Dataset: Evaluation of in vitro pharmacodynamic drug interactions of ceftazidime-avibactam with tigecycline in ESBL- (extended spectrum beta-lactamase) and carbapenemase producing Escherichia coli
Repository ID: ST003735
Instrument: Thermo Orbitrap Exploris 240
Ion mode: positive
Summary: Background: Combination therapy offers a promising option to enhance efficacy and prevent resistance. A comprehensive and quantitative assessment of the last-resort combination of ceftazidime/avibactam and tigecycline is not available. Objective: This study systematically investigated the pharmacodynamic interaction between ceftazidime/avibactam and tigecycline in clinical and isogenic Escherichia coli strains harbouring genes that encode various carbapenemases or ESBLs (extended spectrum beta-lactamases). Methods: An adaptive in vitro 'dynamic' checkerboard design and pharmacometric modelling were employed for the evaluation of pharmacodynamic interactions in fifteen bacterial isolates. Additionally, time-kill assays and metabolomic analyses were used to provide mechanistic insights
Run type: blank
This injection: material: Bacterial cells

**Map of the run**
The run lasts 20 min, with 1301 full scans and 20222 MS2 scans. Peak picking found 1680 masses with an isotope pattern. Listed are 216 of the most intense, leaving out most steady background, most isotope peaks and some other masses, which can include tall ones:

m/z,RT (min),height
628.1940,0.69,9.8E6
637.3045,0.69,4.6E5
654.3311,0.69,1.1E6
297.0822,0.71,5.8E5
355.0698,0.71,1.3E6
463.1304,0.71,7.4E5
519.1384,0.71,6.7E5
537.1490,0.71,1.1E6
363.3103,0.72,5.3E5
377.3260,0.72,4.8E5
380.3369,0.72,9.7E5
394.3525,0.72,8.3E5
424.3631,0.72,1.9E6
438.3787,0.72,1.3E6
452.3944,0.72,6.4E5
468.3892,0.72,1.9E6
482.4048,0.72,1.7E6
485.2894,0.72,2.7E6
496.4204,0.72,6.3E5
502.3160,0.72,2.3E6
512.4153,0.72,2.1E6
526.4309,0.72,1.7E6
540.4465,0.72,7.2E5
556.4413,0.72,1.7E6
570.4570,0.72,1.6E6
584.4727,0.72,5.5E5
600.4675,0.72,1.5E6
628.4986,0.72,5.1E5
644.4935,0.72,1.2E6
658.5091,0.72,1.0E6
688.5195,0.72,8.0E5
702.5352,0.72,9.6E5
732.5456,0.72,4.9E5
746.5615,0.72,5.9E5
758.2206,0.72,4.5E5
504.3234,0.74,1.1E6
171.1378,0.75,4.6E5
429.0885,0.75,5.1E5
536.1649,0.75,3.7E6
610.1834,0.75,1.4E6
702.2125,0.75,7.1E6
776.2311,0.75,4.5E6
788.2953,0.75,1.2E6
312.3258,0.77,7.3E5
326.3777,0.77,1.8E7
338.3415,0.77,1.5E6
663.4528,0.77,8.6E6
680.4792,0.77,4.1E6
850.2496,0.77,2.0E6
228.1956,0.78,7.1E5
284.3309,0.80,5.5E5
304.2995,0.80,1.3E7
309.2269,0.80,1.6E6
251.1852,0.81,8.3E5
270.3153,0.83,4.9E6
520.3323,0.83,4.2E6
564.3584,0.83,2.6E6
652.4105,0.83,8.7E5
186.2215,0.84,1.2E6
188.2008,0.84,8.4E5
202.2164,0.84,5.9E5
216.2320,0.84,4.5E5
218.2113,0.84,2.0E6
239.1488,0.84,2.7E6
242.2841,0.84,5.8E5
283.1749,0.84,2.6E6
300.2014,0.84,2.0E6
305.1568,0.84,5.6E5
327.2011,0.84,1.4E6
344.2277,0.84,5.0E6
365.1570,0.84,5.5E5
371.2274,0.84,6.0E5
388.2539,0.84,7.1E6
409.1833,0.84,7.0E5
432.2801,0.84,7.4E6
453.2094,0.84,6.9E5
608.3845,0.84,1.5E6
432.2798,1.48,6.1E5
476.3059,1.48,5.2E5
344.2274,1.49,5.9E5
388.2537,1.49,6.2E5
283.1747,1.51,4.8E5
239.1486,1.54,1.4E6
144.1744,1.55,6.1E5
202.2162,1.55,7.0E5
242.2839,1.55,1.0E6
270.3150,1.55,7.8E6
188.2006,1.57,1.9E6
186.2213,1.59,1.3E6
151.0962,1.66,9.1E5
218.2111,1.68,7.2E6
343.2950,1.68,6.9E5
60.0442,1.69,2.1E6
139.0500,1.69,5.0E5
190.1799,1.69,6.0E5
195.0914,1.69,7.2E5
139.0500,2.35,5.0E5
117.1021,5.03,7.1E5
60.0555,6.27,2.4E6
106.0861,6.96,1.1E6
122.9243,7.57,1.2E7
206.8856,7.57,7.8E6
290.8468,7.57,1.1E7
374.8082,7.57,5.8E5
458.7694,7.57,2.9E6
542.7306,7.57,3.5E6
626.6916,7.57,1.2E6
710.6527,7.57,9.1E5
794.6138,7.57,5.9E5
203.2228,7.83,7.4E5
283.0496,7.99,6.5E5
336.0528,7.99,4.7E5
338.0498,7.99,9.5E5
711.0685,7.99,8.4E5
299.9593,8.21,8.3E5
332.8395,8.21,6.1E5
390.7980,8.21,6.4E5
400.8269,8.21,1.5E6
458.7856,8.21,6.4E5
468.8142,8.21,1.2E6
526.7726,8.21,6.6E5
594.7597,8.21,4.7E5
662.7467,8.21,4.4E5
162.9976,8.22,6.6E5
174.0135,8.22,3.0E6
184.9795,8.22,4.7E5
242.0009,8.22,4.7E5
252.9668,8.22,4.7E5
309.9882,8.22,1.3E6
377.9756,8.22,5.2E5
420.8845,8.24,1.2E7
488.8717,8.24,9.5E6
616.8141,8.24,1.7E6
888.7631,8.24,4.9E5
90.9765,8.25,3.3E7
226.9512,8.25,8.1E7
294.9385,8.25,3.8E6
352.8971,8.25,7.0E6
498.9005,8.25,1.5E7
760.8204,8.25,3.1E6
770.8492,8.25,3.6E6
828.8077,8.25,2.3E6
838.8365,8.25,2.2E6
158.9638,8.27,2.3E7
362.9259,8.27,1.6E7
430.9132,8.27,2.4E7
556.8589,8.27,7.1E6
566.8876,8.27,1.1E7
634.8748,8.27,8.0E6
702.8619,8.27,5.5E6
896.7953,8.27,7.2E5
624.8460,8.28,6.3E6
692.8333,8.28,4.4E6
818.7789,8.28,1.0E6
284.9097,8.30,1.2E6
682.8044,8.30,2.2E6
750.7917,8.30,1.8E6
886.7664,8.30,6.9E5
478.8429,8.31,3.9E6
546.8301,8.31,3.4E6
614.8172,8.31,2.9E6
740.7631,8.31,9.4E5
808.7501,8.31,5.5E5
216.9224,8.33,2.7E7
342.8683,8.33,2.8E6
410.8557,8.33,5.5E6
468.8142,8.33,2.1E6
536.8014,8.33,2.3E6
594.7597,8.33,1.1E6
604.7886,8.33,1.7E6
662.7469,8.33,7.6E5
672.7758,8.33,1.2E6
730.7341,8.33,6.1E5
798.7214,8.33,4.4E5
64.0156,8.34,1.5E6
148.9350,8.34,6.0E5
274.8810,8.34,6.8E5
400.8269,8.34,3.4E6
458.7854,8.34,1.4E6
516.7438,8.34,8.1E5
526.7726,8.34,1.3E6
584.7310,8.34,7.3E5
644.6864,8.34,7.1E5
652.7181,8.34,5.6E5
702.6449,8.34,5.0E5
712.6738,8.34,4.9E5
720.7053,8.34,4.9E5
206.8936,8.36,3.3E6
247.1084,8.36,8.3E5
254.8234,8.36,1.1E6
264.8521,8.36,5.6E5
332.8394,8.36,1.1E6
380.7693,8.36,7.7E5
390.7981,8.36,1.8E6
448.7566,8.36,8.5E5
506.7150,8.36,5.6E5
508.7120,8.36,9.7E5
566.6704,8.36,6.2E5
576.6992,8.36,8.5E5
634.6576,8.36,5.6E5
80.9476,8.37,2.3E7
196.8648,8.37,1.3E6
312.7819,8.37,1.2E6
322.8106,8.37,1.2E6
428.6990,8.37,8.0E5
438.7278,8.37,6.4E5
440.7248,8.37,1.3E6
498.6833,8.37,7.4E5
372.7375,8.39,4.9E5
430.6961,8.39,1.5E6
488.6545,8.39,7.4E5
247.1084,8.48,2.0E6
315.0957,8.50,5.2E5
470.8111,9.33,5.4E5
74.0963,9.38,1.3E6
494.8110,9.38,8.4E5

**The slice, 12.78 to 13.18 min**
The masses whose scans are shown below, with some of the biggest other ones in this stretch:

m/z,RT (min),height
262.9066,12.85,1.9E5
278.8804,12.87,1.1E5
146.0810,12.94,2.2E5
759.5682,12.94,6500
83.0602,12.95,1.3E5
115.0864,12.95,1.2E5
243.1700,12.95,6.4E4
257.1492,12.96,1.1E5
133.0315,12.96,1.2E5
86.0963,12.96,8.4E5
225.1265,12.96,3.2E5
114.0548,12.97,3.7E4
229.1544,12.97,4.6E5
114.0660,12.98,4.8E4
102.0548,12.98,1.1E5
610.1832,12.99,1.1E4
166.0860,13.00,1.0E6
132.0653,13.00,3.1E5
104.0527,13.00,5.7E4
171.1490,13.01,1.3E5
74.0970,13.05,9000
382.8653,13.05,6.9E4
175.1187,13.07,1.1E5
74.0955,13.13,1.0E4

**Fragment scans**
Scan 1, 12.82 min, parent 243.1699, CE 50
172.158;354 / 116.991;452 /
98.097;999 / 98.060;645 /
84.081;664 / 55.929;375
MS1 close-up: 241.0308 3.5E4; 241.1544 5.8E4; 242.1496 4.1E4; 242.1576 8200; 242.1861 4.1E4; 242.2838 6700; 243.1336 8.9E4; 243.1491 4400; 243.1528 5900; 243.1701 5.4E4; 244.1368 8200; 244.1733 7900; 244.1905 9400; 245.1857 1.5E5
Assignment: Ion formula C12H23N2O3+; adduct and structure open. (p = 1.00).
Peak formulas, by exact mass:
- 84.081 C5H10N+
- 98.060 C5H8NO+
- 98.097 C6H12N+

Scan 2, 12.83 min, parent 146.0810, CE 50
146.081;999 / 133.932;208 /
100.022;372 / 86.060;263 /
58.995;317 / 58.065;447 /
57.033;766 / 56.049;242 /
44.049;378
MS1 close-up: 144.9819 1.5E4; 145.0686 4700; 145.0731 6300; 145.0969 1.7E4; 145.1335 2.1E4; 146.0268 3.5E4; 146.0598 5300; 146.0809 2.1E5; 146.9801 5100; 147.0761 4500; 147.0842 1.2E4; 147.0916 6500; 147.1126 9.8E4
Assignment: Ion formula C6H12NO3+; adduct and structure open. (p = 1.00).
Peak formulas, by exact mass:
- 44.049 C2H6N+
- 56.049 C3H6N+ loss of C3H6O3
- 57.033 C3H5O+ loss of C3H7NO2
- 58.065 C3H8N+ loss of C3H4O3
- 86.060 C4H8NO+ loss of C2H4O2
- 146.081 precursor

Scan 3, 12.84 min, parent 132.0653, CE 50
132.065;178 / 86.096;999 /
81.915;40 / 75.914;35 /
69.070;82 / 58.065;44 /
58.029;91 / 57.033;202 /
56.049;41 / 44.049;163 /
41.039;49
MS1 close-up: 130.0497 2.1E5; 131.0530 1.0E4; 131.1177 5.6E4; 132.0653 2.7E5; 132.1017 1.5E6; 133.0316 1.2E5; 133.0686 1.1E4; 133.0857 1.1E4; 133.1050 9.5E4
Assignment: Ion formula C5H10NO3+; adduct and structure open. Some main peaks are unassigned, so the spectrum may be mixed. The spectrum may be mixed.

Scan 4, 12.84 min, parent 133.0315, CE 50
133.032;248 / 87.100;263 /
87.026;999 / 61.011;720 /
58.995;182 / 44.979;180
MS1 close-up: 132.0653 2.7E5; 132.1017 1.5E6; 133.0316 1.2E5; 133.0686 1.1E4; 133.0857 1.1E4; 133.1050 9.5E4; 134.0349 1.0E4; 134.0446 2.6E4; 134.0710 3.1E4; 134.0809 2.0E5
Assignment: C5H9O2S+; most likely C5H8O2S as [M+H]+. No structure assigned. (p = 0.72) The spectrum may be mixed.
Peak formulas, by exact mass:
- 44.979 CHS+ loss of C4H8O2
- 58.995 C2H3S+ loss of C3H6O2
- 61.011 C2H5S+ loss of C3H4O2
- 87.026 C4H7S+ loss of CH2O2
- 133.032 precursor
Structure candidates for C5H8O2S [M+H]+, most likely first:
- 3-methylsulfanyloxolan-2-one, CSC1CCOC1=O (0.19)
- not listed (0.81)

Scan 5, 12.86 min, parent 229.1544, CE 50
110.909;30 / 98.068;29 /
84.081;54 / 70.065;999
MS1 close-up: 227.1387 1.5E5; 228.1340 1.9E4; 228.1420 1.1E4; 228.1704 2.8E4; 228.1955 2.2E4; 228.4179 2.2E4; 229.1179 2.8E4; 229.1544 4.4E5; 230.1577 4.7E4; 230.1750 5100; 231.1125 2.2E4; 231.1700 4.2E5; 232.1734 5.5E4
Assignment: C11H21N2O3+; most likely C11H20N2O3 as [M+H]+. No structure assigned. (p = 0.72).
Peak formulas, by exact mass:
- 70.065 C4H8N+
- 84.081 C5H10N+

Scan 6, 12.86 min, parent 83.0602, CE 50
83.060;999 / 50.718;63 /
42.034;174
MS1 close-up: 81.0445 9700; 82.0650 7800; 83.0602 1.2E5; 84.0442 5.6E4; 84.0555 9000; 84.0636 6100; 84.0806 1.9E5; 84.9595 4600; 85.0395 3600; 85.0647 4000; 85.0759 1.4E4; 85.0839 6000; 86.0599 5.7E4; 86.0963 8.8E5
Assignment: Ion formula C4H7N2+; adduct and structure open. This scan alone may not settle the call. (p = 0.98).
Peak formulas, by exact mass:
- 42.034 C2H4N+ loss of C2H3N
- 83.060 precursor

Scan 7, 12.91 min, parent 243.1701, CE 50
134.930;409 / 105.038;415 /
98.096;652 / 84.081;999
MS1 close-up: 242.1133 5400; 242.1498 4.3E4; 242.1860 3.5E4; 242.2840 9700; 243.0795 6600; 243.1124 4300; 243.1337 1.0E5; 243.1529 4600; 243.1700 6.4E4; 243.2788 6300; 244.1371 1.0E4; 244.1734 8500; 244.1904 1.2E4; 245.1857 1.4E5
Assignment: Ion formula probably C12H23N2O3+. (p = 0.85) The spectrum may be mixed.
Peak formulas, by exact mass:
- 84.081 C5H10N+
- 98.096 C6H12N+

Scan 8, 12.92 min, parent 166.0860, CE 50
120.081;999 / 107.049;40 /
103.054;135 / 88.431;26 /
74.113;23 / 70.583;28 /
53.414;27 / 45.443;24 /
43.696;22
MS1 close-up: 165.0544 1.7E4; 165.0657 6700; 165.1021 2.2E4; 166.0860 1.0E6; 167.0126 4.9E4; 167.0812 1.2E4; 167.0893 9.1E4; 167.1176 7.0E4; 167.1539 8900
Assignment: Best structure, with high confidence: Phenylalanine, NC(Cc1ccccc1)C(=O)O (C9H11NO2, [M+H]+). (p = 0.95).
Peak formulas, by exact mass:
- 103.054 C8H7+ loss of CH5NO2
- 120.081 C8H10N+ phenylalanine immonium
Structure candidates for C9H11NO2 [M+H]+, most likely first:
- Phenylalanine, NC(Cc1ccccc1)C(=O)O (0.95)
- not listed (0.05)

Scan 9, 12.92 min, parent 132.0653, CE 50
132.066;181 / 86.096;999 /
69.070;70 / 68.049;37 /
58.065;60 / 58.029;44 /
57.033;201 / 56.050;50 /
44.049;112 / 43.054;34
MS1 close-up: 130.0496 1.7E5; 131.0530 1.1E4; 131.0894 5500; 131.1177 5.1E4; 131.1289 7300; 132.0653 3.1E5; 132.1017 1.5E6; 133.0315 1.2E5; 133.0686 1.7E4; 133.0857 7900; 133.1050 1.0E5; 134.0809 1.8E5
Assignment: Ion formula C5H10NO3+; adduct and structure open. Some main peaks are unassigned, so the spectrum may be mixed. The spectrum may be mixed.

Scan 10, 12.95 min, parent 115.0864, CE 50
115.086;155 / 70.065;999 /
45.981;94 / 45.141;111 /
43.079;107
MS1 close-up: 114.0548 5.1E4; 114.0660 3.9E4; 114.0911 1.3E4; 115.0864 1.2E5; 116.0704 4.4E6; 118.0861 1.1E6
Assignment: Ion formula C5H11N2O+; adduct and structure open. This scan alone may not settle the call. (p = 0.98).
Peak formulas, by exact mass:
- 70.065 C4H8N+ loss of CH3NO
- 115.086 precursor

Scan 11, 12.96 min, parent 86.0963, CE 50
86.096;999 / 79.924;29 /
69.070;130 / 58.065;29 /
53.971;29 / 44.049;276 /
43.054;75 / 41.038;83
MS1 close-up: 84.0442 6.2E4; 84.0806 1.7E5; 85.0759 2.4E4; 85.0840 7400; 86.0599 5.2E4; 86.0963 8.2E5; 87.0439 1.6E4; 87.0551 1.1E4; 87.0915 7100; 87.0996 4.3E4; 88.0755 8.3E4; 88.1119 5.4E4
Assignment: Ion formula C5H12N+; adduct and structure open. Possibly formed in the source. (p = 1.00).
Peak formulas, by exact mass:
- 41.038 C3H5+ loss of C2H7N
- 43.054 C3H7+ loss of C2H5N
- 44.049 C2H6N+ loss of C3H6
- 58.065 C3H8N+ loss of C2H4
- 69.070 C5H9+ loss of NH3
- 86.096 precursor

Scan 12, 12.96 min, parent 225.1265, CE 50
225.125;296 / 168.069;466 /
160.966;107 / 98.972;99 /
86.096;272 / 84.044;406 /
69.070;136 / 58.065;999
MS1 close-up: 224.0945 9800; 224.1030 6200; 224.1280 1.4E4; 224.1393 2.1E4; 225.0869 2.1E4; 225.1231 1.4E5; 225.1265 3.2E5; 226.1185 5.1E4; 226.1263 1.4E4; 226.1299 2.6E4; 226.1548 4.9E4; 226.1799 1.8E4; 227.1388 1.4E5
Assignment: Ion formula C8H21N2O3S+; adduct and structure open. (p = 1.00).
Peak formulas, by exact mass:
- 58.065 C3H8N+
- 69.070 C5H9+
- 84.044 C4H6NO+
- 86.096 C5H12N+
- 168.069 C5H14NO3S+ loss of C3H7N
- 225.125 precursor

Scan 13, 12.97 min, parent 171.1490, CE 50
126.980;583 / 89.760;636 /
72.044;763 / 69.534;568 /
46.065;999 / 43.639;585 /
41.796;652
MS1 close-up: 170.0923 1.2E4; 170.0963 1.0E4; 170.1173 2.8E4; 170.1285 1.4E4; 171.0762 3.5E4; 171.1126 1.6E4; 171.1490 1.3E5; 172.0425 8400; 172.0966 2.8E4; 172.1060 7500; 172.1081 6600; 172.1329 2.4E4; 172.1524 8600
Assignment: C9H19N2O+; most likely C9H18N2O as [M+H]+. No structure assigned. Some main peaks are unassigned, so the spectrum may be mixed.

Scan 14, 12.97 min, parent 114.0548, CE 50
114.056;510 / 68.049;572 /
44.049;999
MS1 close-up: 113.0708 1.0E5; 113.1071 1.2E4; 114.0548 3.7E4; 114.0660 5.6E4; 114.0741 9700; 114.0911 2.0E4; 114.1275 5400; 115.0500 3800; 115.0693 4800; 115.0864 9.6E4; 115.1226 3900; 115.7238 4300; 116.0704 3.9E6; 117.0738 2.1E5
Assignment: C5H8NO2+; most likely C5H7NO2 as [M+H]+. No structure assigned. (p = 0.85) The spectrum may be mixed.
Peak formulas, by exact mass:
- 44.049 C2H6N+ loss of C3H2O2
- 68.049 C4H6N+ loss of CH2O2
- 114.056 precursor
Structure candidates for C5H7NO2 [M+H]+, most likely first:
- 1-Pyrroline-5-carboxylic acid, O=C(O)C1CCC=N1 (0.11)
- Propargylglycine, C#CCC(N)C(=O)O (0.05)
- Acetic acid, 2-(prop-2-ynylamino)-, C#CCNCC(=O)O (0.05)
- not listed (0.79)

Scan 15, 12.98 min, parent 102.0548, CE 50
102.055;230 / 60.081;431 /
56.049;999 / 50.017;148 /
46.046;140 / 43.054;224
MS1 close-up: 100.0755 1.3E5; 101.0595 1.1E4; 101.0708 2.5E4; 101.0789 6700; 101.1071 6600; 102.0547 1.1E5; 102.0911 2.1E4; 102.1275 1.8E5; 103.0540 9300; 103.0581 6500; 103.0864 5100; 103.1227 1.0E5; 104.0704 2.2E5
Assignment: Ion formula C4H8NO2+; adduct and structure open. Possibly formed in the source. (p = 0.99).
Peak formulas, by exact mass:
- 43.054 C3H7+ loss of CHNO2
- 56.049 C3H6N+ loss of CH2O2
- 102.055 precursor

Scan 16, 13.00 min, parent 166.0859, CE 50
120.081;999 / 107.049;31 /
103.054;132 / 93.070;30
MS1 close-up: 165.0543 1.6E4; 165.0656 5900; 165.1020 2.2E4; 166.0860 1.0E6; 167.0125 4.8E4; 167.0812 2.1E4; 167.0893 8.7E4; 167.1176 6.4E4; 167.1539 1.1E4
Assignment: Best structure, with high confidence: Phenylalanine, NC(Cc1ccccc1)C(=O)O (C9H11NO2, [M+H]+). (p = 0.95).
Peak formulas, by exact mass:
- 103.054 C8H7+ loss of CH5NO2
- 120.081 C8H10N+ phenylalanine immonium
Structure candidates for C9H11NO2 [M+H]+, most likely first:
- Phenylalanine, NC(Cc1ccccc1)C(=O)O (0.95)
- not listed (0.05)

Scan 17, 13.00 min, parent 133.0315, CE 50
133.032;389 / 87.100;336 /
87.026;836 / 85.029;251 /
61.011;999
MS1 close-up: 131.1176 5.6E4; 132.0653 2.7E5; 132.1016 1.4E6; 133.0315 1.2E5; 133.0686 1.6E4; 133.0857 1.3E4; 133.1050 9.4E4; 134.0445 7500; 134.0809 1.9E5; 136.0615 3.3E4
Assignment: Ion formula C5H9O2S+; adduct and structure open. (p = 0.99).
Peak formulas, by exact mass:
- 61.011 C2H5S+ loss of C3H4O2
- 85.029 C4H5O2+ loss of CH4S
- 87.026 C4H7S+ loss of CH2O2
- 133.032 precursor

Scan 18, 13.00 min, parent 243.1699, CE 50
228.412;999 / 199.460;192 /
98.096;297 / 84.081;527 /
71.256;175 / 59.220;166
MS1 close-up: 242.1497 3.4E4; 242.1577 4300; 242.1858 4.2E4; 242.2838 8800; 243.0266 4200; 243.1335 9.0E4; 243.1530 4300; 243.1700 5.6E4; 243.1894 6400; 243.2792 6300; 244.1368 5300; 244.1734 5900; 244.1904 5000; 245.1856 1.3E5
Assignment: C12H23N2O3+; most likely C12H22N2O3 as [M+H]+. No structure assigned. Some main peaks are unassigned, so the spectrum may be mixed. The spectrum may be mixed.

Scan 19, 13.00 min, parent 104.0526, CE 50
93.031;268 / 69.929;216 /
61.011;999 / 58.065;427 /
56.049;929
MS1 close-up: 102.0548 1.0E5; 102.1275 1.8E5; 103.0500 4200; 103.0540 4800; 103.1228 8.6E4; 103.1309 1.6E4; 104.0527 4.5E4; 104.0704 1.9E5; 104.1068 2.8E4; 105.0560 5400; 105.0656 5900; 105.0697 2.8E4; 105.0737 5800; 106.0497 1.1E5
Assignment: Ion formula C4H10NS+; adduct and structure open. Possibly formed in the source. (p = 1.00).
Peak formulas, by exact mass:
- 56.049 C3H6N+ loss of CH4S
- 58.065 C3H8N+ loss of CH2S
- 61.011 C2H5S+ loss of C2H5N

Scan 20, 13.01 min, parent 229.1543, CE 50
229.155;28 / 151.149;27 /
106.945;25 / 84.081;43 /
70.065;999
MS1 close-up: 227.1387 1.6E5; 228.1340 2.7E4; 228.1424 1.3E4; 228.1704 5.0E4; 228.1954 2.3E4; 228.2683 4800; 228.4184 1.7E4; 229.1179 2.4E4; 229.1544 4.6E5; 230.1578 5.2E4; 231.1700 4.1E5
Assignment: C11H21N2O3+; most likely C11H20N2O3 as [M+H]+. No structure assigned. (p = 0.74).
Peak formulas, by exact mass:
- 70.065 C4H8N+
- 84.081 C5H10N+
- 229.155 precursor

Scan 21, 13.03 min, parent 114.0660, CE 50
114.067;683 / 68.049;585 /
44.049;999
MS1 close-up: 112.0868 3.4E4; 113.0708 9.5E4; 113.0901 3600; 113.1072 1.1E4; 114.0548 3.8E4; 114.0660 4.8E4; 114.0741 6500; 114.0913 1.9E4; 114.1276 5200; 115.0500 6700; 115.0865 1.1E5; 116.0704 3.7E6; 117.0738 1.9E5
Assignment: C4H8N3O+; most likely C4H7N3O as [M+H]+. No structure assigned. (p = 0.88) The spectrum may be mixed.
Peak formulas, by exact mass:
- 44.049 C2H6N+ loss of C2H2N2O
- 114.067 precursor
Structure candidates for C4H7N3O [M+H]+, most likely first:
- Creatinine, CN1CC(=O)NC1=N (0.40)
- not listed (0.60)

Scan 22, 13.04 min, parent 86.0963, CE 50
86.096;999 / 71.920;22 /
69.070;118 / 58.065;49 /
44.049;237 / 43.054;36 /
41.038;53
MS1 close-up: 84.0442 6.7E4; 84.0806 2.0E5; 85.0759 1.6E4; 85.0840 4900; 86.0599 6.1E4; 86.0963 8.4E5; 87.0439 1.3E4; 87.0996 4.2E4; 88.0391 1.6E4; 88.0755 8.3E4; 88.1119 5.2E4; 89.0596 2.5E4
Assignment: Ion formula C5H12N+; adduct and structure open. Possibly formed in the source. (p = 1.00).
Peak formulas, by exact mass:
- 41.038 C3H5+ loss of C2H7N
- 43.054 C3H7+ loss of C2H5N
- 44.049 C2H6N+ loss of C3H6
- 58.065 C3H8N+ loss of C2H4
- 69.070 C5H9+ loss of NH3
- 86.096 precursor

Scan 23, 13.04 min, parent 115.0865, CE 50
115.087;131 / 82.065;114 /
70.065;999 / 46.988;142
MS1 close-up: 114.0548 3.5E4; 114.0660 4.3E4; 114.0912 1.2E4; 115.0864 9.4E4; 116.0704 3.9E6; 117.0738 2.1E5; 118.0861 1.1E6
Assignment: C5H11N2O+; most likely C5H10N2O as [M+H]+. No structure assigned. (p = 0.73).
Peak formulas, by exact mass:
- 70.065 C4H8N+ loss of CH3NO
- 115.087 precursor
Structure candidates for C5H10N2O [M+H]+, most likely first:
- prolinamide, NC(=O)C1CCCN1 (0.25)
- 3-aminopiperidin-2-one, NC1CCCNC1=O (0.03)
- not listed (0.72)

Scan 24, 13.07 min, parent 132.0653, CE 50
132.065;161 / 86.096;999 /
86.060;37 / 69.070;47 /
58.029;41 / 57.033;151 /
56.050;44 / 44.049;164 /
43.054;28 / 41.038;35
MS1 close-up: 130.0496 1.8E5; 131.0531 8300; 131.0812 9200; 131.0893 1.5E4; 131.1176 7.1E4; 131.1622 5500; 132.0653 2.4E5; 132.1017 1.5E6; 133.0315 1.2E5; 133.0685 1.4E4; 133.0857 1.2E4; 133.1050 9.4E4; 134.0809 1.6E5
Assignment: Ion formula C5H10NO3+; adduct and structure open. Some main peaks are unassigned, so the spectrum may be mixed. The spectrum may be mixed.

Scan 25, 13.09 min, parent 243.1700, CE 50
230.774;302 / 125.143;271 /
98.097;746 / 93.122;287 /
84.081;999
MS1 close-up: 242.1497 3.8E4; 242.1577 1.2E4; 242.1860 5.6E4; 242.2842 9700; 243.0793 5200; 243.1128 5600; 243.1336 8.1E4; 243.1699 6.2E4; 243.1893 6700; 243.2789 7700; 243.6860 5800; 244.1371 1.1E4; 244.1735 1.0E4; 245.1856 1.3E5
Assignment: Ion formula probably C12H23N2O3+. (p = 0.88) The spectrum may be mixed.
Peak formulas, by exact mass:
- 84.081 C5H10N+
- 98.097 C6H12N+

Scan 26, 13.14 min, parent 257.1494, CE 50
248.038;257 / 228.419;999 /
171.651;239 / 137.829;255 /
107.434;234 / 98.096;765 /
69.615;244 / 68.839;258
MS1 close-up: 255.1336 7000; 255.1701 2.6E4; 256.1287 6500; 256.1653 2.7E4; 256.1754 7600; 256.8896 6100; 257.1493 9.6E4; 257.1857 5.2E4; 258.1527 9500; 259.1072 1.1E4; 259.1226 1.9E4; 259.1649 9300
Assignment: Ion formula probably C12H21N2O4+. This scan alone may not settle the call. Some main peaks are unassigned, so the spectrum may be mixed.

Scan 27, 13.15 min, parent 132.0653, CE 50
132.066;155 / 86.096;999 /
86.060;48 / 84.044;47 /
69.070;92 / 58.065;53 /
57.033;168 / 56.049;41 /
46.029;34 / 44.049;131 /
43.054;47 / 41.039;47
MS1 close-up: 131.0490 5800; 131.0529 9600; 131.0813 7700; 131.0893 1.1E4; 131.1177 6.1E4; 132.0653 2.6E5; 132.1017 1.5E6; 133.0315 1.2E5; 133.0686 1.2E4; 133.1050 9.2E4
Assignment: Ion formula C5H10NO3+; adduct and structure open. Some main peaks are unassigned, so the spectrum may be mixed. The spectrum may be mixed.

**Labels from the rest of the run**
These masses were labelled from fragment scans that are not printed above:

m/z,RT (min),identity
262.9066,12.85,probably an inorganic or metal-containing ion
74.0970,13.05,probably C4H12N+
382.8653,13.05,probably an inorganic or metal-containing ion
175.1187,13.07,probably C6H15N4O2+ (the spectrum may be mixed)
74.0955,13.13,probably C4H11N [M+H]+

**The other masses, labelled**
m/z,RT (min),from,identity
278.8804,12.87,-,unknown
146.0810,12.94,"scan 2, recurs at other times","C6H12NO3+ (perhaps background, or a peak's tail)"
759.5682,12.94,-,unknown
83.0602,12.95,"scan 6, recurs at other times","probably C4H7N2+ (perhaps background, or a peak's tail)"
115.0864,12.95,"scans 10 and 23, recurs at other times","probably C5H10N2O [M+H]+ (perhaps background, or a peak's tail)"
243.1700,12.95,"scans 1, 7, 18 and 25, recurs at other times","probably C12H22N2O3 [M+H]+ (the spectrum may be mixed) (perhaps background, or a peak's tail)"
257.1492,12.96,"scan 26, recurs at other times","tentatively C12H21N2O4+ (the spectrum may be mixed) (perhaps background, or a peak's tail)"
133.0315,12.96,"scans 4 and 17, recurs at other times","probably C5H8O2S [M+H]+ (the spectrum may be mixed) (perhaps background, or a peak's tail)"
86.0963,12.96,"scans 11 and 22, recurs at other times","C5H12N+ (perhaps background, or a peak's tail)"
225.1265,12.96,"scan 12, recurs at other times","C8H21N2O3S+ (perhaps background, or a peak's tail)"
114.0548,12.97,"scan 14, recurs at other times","probably C5H7NO2 [M+H]+ (the spectrum may be mixed) (perhaps background, or a peak's tail)"
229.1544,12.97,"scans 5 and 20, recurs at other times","probably C11H20N2O3 [M+H]+ (perhaps background, or a peak's tail)"
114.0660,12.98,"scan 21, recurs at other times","probably C4H7N3O [M+H]+ (the spectrum may be mixed) (perhaps background, or a peak's tail)"
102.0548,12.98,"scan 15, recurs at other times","C4H8NO2+ (perhaps background, or a peak's tail)"
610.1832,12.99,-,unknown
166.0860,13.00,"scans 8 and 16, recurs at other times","Phenylalanine, C9H11NO2 [M+H]+ (perhaps background, or a peak's tail)"
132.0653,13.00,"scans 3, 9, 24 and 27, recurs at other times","probably C5H10NO3+ (the spectrum may be mixed) (perhaps background, or a peak's tail)"
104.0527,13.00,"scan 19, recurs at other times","C4H10NS+ (perhaps background, or a peak's tail)"
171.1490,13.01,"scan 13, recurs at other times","probably C9H18N2O [M+H]+ (the spectrum may be mixed) (perhaps background, or a peak's tail)"